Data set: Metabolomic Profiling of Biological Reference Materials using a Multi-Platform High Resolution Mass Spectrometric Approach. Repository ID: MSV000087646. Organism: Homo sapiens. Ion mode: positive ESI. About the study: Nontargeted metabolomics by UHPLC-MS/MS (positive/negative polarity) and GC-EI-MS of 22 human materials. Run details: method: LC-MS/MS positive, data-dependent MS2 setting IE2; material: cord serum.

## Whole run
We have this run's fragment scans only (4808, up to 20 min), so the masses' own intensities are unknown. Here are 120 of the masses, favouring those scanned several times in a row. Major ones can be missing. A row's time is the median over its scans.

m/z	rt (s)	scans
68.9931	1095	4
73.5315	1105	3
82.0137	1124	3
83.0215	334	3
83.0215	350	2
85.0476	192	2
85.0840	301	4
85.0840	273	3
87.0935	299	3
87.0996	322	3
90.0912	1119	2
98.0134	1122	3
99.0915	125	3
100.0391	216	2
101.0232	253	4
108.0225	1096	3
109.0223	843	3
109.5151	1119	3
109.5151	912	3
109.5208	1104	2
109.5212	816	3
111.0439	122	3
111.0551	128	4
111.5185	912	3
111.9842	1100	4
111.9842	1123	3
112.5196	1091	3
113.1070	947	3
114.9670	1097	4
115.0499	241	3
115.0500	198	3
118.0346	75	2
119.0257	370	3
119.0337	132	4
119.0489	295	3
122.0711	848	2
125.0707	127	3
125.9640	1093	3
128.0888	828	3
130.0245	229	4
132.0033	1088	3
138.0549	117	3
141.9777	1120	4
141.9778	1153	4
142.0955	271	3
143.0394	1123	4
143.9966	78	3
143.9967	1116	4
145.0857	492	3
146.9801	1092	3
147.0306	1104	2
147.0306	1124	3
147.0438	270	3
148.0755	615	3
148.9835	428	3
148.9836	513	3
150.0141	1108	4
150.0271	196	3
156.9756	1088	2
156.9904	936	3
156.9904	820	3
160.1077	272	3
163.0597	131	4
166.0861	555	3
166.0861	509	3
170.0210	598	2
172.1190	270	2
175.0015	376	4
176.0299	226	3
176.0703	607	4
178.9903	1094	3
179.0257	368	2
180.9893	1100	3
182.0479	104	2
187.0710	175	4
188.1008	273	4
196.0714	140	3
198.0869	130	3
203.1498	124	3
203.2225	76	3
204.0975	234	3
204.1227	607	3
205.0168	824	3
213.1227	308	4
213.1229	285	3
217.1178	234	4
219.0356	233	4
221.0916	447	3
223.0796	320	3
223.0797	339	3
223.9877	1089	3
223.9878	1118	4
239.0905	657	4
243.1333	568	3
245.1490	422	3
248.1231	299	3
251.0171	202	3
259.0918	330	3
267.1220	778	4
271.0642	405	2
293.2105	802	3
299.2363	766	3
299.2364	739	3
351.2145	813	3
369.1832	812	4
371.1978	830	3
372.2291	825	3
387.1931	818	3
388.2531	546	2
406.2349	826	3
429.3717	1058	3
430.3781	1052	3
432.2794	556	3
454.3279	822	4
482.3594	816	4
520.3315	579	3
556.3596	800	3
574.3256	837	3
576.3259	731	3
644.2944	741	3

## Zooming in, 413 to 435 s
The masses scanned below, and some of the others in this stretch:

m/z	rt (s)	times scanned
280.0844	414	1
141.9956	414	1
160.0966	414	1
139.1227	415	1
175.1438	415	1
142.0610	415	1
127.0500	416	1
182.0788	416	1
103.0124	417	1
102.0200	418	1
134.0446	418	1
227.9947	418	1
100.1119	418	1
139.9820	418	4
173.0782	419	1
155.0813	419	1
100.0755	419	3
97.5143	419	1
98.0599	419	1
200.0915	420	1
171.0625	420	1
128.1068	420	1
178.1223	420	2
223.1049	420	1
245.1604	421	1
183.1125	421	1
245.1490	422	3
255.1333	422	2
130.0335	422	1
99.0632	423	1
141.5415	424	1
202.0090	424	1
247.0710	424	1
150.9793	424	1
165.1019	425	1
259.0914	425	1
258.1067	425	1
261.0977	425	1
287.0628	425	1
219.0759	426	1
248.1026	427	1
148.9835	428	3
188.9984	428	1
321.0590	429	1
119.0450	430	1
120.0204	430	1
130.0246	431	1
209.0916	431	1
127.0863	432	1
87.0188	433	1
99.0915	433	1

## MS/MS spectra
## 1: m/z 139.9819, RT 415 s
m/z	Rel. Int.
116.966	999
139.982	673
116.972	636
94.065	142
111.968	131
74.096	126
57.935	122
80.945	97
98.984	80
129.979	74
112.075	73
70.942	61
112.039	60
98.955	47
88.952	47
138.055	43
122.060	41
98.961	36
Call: Reads as inorganic or metal-containing ion. Confidence 0.80.

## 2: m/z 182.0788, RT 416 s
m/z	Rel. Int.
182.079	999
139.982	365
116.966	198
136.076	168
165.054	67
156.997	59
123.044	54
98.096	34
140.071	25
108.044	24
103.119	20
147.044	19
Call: Fragments with one fitting formula: 140.071 C7H10NO2+, 108.044 C6H6NO+, 98.096 C6H12N+. Formula: undetermined. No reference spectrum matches.

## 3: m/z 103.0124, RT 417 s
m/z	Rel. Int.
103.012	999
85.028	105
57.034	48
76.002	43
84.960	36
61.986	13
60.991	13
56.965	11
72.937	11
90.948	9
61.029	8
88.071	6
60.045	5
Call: Precursor loses HCN to 76.002. Formula: undetermined. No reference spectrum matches.

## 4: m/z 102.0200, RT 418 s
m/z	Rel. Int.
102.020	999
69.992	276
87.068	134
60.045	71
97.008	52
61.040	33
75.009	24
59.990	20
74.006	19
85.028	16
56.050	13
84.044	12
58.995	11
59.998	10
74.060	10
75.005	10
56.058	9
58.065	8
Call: Formula: undetermined. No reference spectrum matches.

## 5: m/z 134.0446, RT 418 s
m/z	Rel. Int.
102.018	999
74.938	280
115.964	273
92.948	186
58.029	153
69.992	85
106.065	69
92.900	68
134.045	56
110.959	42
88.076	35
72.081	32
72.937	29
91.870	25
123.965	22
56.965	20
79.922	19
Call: Likely formula C4H7NO4 ([M+H]+, ion C4H8NO4+). Confidence 0.94. Class: Carboxylic acids and derivatives.
Peak assignments: 134.045 = C4H8NO4+ precursor; 102.018 = C3H4NO3+ loss of CH4O; 69.992 = C2NO2+; 58.029 = C2H4NO+ loss of C2H4O3
Structure candidates for C4H7NO4 [M+H]+, most likely first: methyl N-methoxycarbonylcarbamate, COC(=O)NC(=O)OC (0.48); none of these (0.52)

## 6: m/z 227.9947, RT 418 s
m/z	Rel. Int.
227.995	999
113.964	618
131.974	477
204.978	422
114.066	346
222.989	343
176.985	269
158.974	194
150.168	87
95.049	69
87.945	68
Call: Reads as inorganic or metal-containing ion. Confidence 0.80.

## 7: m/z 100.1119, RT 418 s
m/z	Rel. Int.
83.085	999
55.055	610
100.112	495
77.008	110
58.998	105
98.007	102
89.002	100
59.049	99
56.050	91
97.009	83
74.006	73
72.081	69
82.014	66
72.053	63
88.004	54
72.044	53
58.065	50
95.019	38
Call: Composition C6H14N+; not identified further. Confidence 1.00. Class: Organonitrogen compounds.
Peak assignments: 100.112 = C6H14N+ precursor; 83.085 = C6H11+ loss of NH3; 72.081 = C4H10N+ loss of C2H4; 58.065 = C3H8N+ loss of C3H6; 56.050 = C3H6N+ loss of C3H8; 55.055 = C4H7+ loss of C2H7N

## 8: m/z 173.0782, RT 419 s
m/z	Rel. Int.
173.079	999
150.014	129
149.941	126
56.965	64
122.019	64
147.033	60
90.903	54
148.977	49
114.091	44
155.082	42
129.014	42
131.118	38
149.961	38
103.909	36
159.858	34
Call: Composition C6H14NaO4+; not identified further. Another ion of the same compound would help confirm this.

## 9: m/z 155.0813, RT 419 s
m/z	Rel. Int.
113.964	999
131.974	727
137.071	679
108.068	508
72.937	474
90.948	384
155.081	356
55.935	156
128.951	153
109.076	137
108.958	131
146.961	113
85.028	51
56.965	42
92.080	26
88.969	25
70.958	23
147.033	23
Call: Likely formula C7H10N2O2 ([M+H]+, ion C7H11N2O2+). Much of the strong signal is not assigned to this ion.

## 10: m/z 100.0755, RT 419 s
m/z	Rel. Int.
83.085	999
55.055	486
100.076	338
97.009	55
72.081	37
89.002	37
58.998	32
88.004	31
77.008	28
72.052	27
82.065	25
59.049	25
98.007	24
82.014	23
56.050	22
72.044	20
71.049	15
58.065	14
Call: Composition C5H10NO+; not identified further.

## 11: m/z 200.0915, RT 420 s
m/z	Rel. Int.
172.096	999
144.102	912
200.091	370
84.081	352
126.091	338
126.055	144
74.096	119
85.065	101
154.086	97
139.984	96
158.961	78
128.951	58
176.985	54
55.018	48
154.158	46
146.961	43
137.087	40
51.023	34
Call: Composition C9H14NO4+; not identified further. Confidence 0.99.
Peak assignments: 200.091 = C9H14NO4+ precursor; 172.096 = C8H14NO3+ loss of CO; 154.086 = C8H12NO2+ loss of CH2O2; 144.102 = C7H14NO2+ loss of C2O2; 126.091 = C7H12NO+ loss of C2H2O3; 126.055 = C6H8NO2+ loss of C3H6O2; 85.065 = C5H9O+; 84.081 = C5H10N+; 55.018 = C3H3O+
Structure candidates for C9H13NO4 [M+H]+, most likely first: 1-(2-oxopropanoyl)piperidine-2-carboxylic acid, CC(=O)C(=O)N1CCCCC1C(=O)O (0.16); none of these (0.84)

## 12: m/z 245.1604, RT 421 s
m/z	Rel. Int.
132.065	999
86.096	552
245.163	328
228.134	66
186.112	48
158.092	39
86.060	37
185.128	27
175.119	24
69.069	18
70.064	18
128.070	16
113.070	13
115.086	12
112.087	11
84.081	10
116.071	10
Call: Likely formula C10H20N4O3 ([M+H]+, ion C10H21N4O3+). Confidence 0.84. Class: Carboxylic acids and derivatives.
Peak assignments: 245.163 = C10H21N4O3+ precursor; 228.134 = C10H18N3O3+ loss of NH3; 186.112 = C9H16NO3+ loss of CH5N3; 132.065 = C5H10NO3+; 86.096 = C5H12N+

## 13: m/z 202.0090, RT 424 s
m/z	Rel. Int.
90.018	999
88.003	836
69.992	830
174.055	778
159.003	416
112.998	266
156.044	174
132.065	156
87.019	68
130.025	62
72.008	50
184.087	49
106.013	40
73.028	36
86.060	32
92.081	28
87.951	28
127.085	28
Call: Likely formula C5H3N3O6 ([M+H]+, ion C5H4N3O6+). Confidence 0.98.
Peak assignments: 159.003 = C4H3N2O5+ loss of HNCO; 130.025 = C3H4N3O3+ loss of C2O3; 112.998 = C3HN2O3+ loss of C2H3NO3; 106.013 = C2H4NO4+ loss of C3N2O2; 90.018 = C2H4NO3+; 88.003 = C2H2NO3+; 87.019 = C2H3N2O2+; 72.008 = C2H2NO2+; 69.992 = C2NO2+
Structure candidates for C5H3N3O6 [M+H]+, most likely first: O=C(O)C(=O)n1c(=O)[nH]c(=O)[nH]c1=O (in silico) (0.17); 5-nitro-2,4-dioxo-1H-pyrimidine-6-carboxylic acid, O=C(O)c1[nH]c(=O)[nH]c(=O)c1[N+](=O)[O-] (0.08); 3-carbamoyl-2,4,5-trioxoimidazolidine-1-carboxylic acid, NC(=O)N1C(=O)C(=O)N(C(=O)O)C1=O (0.05); none of these (0.70)

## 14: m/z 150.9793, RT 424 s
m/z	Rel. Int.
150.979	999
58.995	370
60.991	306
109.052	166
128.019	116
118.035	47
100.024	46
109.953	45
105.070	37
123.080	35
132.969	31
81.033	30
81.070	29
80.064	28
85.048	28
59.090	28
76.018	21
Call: Formula: undetermined. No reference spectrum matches.

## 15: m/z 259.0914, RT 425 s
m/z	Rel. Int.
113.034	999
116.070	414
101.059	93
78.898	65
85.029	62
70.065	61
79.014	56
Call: Best ion formula, uncertain: C10H15N2O6+. Confidence 0.74.
Peak assignments: 116.070 = C5H10NO2+; 113.034 = C4H5N2O2+; 101.059 = C5H9O2+; 85.029 = C4H5O2+; 70.065 = C4H8N+

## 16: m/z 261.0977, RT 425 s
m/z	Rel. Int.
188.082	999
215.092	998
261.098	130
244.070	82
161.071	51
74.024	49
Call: Likely formula C12H12N4O3 ([M+H]+, ion C12H13N4O3+). Confidence 0.90.
Peak assignments: 261.098 = C12H13N4O3+ precursor; 215.092 = C11H11N4O+ loss of CH2O2; 188.082 = C10H10N3O+ loss of C2H3NO2; 161.071 = C9H9N2O+; 74.024 = C2H4NO2+

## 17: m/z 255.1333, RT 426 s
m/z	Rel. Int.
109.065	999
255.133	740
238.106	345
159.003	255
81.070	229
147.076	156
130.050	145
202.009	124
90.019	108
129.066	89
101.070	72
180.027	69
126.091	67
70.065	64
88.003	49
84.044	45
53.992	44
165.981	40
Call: Composition C12H19N2O4+; not identified further. Confidence 1.00. Class: Carboxylic acids and derivatives.
Peak assignments: 255.133 = C12H19N2O4+ precursor; 147.076 = C5H11N2O3+; 130.050 = C5H8NO3+; 129.066 = C5H9N2O2+; 126.091 = C7H12NO+; 109.065 = C7H9O+; 101.070 = C4H9N2O+; 90.019 = C2H4NO3+; 88.003 = C2H2NO3+; 84.044 = C4H6NO+; 81.070 = C6H9+; 70.065 = C4H8N+

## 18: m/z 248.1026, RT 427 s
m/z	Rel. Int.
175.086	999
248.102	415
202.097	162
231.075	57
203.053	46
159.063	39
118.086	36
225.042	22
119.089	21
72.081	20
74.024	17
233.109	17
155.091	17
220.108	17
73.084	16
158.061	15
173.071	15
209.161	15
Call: Likely formula C12H13N3O3 ([M+H]+, ion C12H14N3O3+). Confidence 0.92.
Peak assignments: 248.102 = C12H14N3O3+ precursor; 231.075 = C12H11N2O3+ loss of NH3; 202.097 = C11H12N3O+ loss of CH2O2; 175.086 = C10H11N2O+ loss of C2H3NO2

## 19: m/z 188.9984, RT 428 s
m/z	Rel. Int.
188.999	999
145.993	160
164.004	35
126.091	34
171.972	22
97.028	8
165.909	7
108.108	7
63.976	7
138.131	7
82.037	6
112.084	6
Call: Precursor loses NH3 to 171.972, HNCO to 145.993. Formula: undetermined. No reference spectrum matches.

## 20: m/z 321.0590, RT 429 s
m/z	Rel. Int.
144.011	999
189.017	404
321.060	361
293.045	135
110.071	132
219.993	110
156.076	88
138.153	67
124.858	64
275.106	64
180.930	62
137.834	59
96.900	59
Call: Precursor loses C5H8O4 to 189.017. Fragments with one fitting formula: 156.076 C6H10N3O2+, 110.071 C5H8N3+. Formula: undetermined. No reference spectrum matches.

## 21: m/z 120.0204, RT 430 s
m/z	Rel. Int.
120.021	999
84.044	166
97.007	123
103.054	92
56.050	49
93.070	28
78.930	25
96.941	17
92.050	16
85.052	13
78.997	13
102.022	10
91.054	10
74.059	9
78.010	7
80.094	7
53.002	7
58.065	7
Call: Precursor loses HCl to 84.044. Fragments with one fitting formula: 84.044 C4H6NO+, 56.050 C3H6N+. Formula: undetermined. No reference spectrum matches.

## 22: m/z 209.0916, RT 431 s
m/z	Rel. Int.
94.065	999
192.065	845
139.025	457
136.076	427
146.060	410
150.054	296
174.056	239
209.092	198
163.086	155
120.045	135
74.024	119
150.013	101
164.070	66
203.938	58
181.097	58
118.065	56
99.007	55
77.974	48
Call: Putatively Kynurenine (C10H12N2O3, [M+H]+): Nc1ccccc1C(=O)CC(N)C(=O)O. Belongs to Organic oxygen compounds / Organooxygen compounds.
Peak assignments: 209.092 = C10H13N2O3+ precursor; 192.065 = C10H10NO3+ loss of NH3; 174.056 = C10H8NO2+ loss of H2O + NH3; 164.070 = C9H10NO2+ loss of CH3NO; 163.086 = C9H11N2O+ loss of CH2O2; 150.054 = C8H8NO2+ loss of C2H5NO; 146.060 = C9H8NO+ loss of CH5NO2; 136.076 = C8H10NO+ from *CC(=O)c1ccccc1N; 120.045 = C7H6NO+ from *C(=O)c1ccccc1N; 118.065 = C8H8N+ loss of C2H5NO3; 99.007 = C4H3O3+; 94.065 = C6H8N+ from *c1ccccc1N; 74.024 = C2H4NO2+

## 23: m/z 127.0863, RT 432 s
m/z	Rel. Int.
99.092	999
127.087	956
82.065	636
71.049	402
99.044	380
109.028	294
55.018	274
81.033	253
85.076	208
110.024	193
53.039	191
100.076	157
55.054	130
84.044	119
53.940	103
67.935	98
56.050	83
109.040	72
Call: Composition C6H11N2O+; not identified further. Confidence 0.97.
Peak assignments: 127.087 = C6H11N2O+ precursor; 100.076 = C5H10NO+ loss of HCN; 99.092 = C5H11N2+ loss of CO; 85.076 = C4H9N2+ loss of C2H2O; 84.044 = C4H6NO+ loss of C2H5N; 82.065 = C5H8N+ loss of CH3NO; 81.033 = C5H5O+ loss of CH6N2; 71.049 = C4H7O+ loss of C2H4N2; 56.050 = C3H6N+ loss of C3H5NO; 55.054 = C4H7+ loss of C2H4N2O; 55.018 = C3H3O+ loss of C3H8N2; 53.039 = C4H5+ loss of C2H6N2O

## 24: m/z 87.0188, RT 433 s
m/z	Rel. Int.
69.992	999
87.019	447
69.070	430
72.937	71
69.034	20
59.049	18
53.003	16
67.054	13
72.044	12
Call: Composition C2H3N2O2+; not identified further. Possibly formed in the source. Confidence 0.98.
Peak assignments: 87.019 = C2H3N2O2+ precursor; 69.992 = C2NO2+ loss of NH3

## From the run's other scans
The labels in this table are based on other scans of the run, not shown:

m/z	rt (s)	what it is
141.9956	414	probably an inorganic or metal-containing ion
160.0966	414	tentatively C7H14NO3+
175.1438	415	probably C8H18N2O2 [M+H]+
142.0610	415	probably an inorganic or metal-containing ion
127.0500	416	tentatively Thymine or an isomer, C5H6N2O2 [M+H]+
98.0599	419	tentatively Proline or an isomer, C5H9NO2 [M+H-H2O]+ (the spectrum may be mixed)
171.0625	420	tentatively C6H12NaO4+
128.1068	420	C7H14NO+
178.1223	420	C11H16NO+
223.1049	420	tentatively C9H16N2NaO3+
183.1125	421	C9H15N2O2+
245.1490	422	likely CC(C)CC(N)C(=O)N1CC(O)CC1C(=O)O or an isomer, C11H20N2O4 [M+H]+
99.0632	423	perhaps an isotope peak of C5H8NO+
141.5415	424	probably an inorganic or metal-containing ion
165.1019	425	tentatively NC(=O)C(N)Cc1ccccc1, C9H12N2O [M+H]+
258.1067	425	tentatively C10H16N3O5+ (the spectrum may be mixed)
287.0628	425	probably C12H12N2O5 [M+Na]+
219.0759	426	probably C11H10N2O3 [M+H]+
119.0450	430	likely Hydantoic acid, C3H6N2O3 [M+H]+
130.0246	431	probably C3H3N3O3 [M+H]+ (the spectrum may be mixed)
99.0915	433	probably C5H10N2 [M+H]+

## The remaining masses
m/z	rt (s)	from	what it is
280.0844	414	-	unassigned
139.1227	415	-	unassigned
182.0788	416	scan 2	unassigned
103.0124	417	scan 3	unassigned
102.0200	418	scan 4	unassigned
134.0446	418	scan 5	probably C4H7NO4 [M+H]+
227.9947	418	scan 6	probably an inorganic or metal-containing ion
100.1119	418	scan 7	C6H14N+
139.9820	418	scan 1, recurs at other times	probably an inorganic or metal-containing ion (perhaps background, or a peak's tail)
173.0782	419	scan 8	probably C6H14NaO4+
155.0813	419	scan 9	probably C7H10N2O2 [M+H]+ (the spectrum may be mixed)
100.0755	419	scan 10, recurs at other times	probably C5H10NO+ (perhaps background, or a peak's tail)
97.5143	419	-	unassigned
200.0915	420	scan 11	C9H14NO4+
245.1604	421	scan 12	probably C10H20N4O3 [M+H]+
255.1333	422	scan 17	C12H19N2O4+
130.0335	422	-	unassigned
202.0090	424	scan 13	probably C5H3N3O6 [M+H]+
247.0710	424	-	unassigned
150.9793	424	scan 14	unassigned
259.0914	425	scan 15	tentatively C10H15N2O6+
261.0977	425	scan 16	probably C12H12N4O3 [M+H]+
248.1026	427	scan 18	probably C12H13N3O3 [M+H]+
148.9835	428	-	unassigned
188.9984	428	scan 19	unassigned
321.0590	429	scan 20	unassigned
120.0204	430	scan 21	unassigned
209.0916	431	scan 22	putatively Kynurenine, C10H12N2O3 [M+H]+
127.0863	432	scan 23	C6H11N2O+
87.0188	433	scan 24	C2H3N2O2+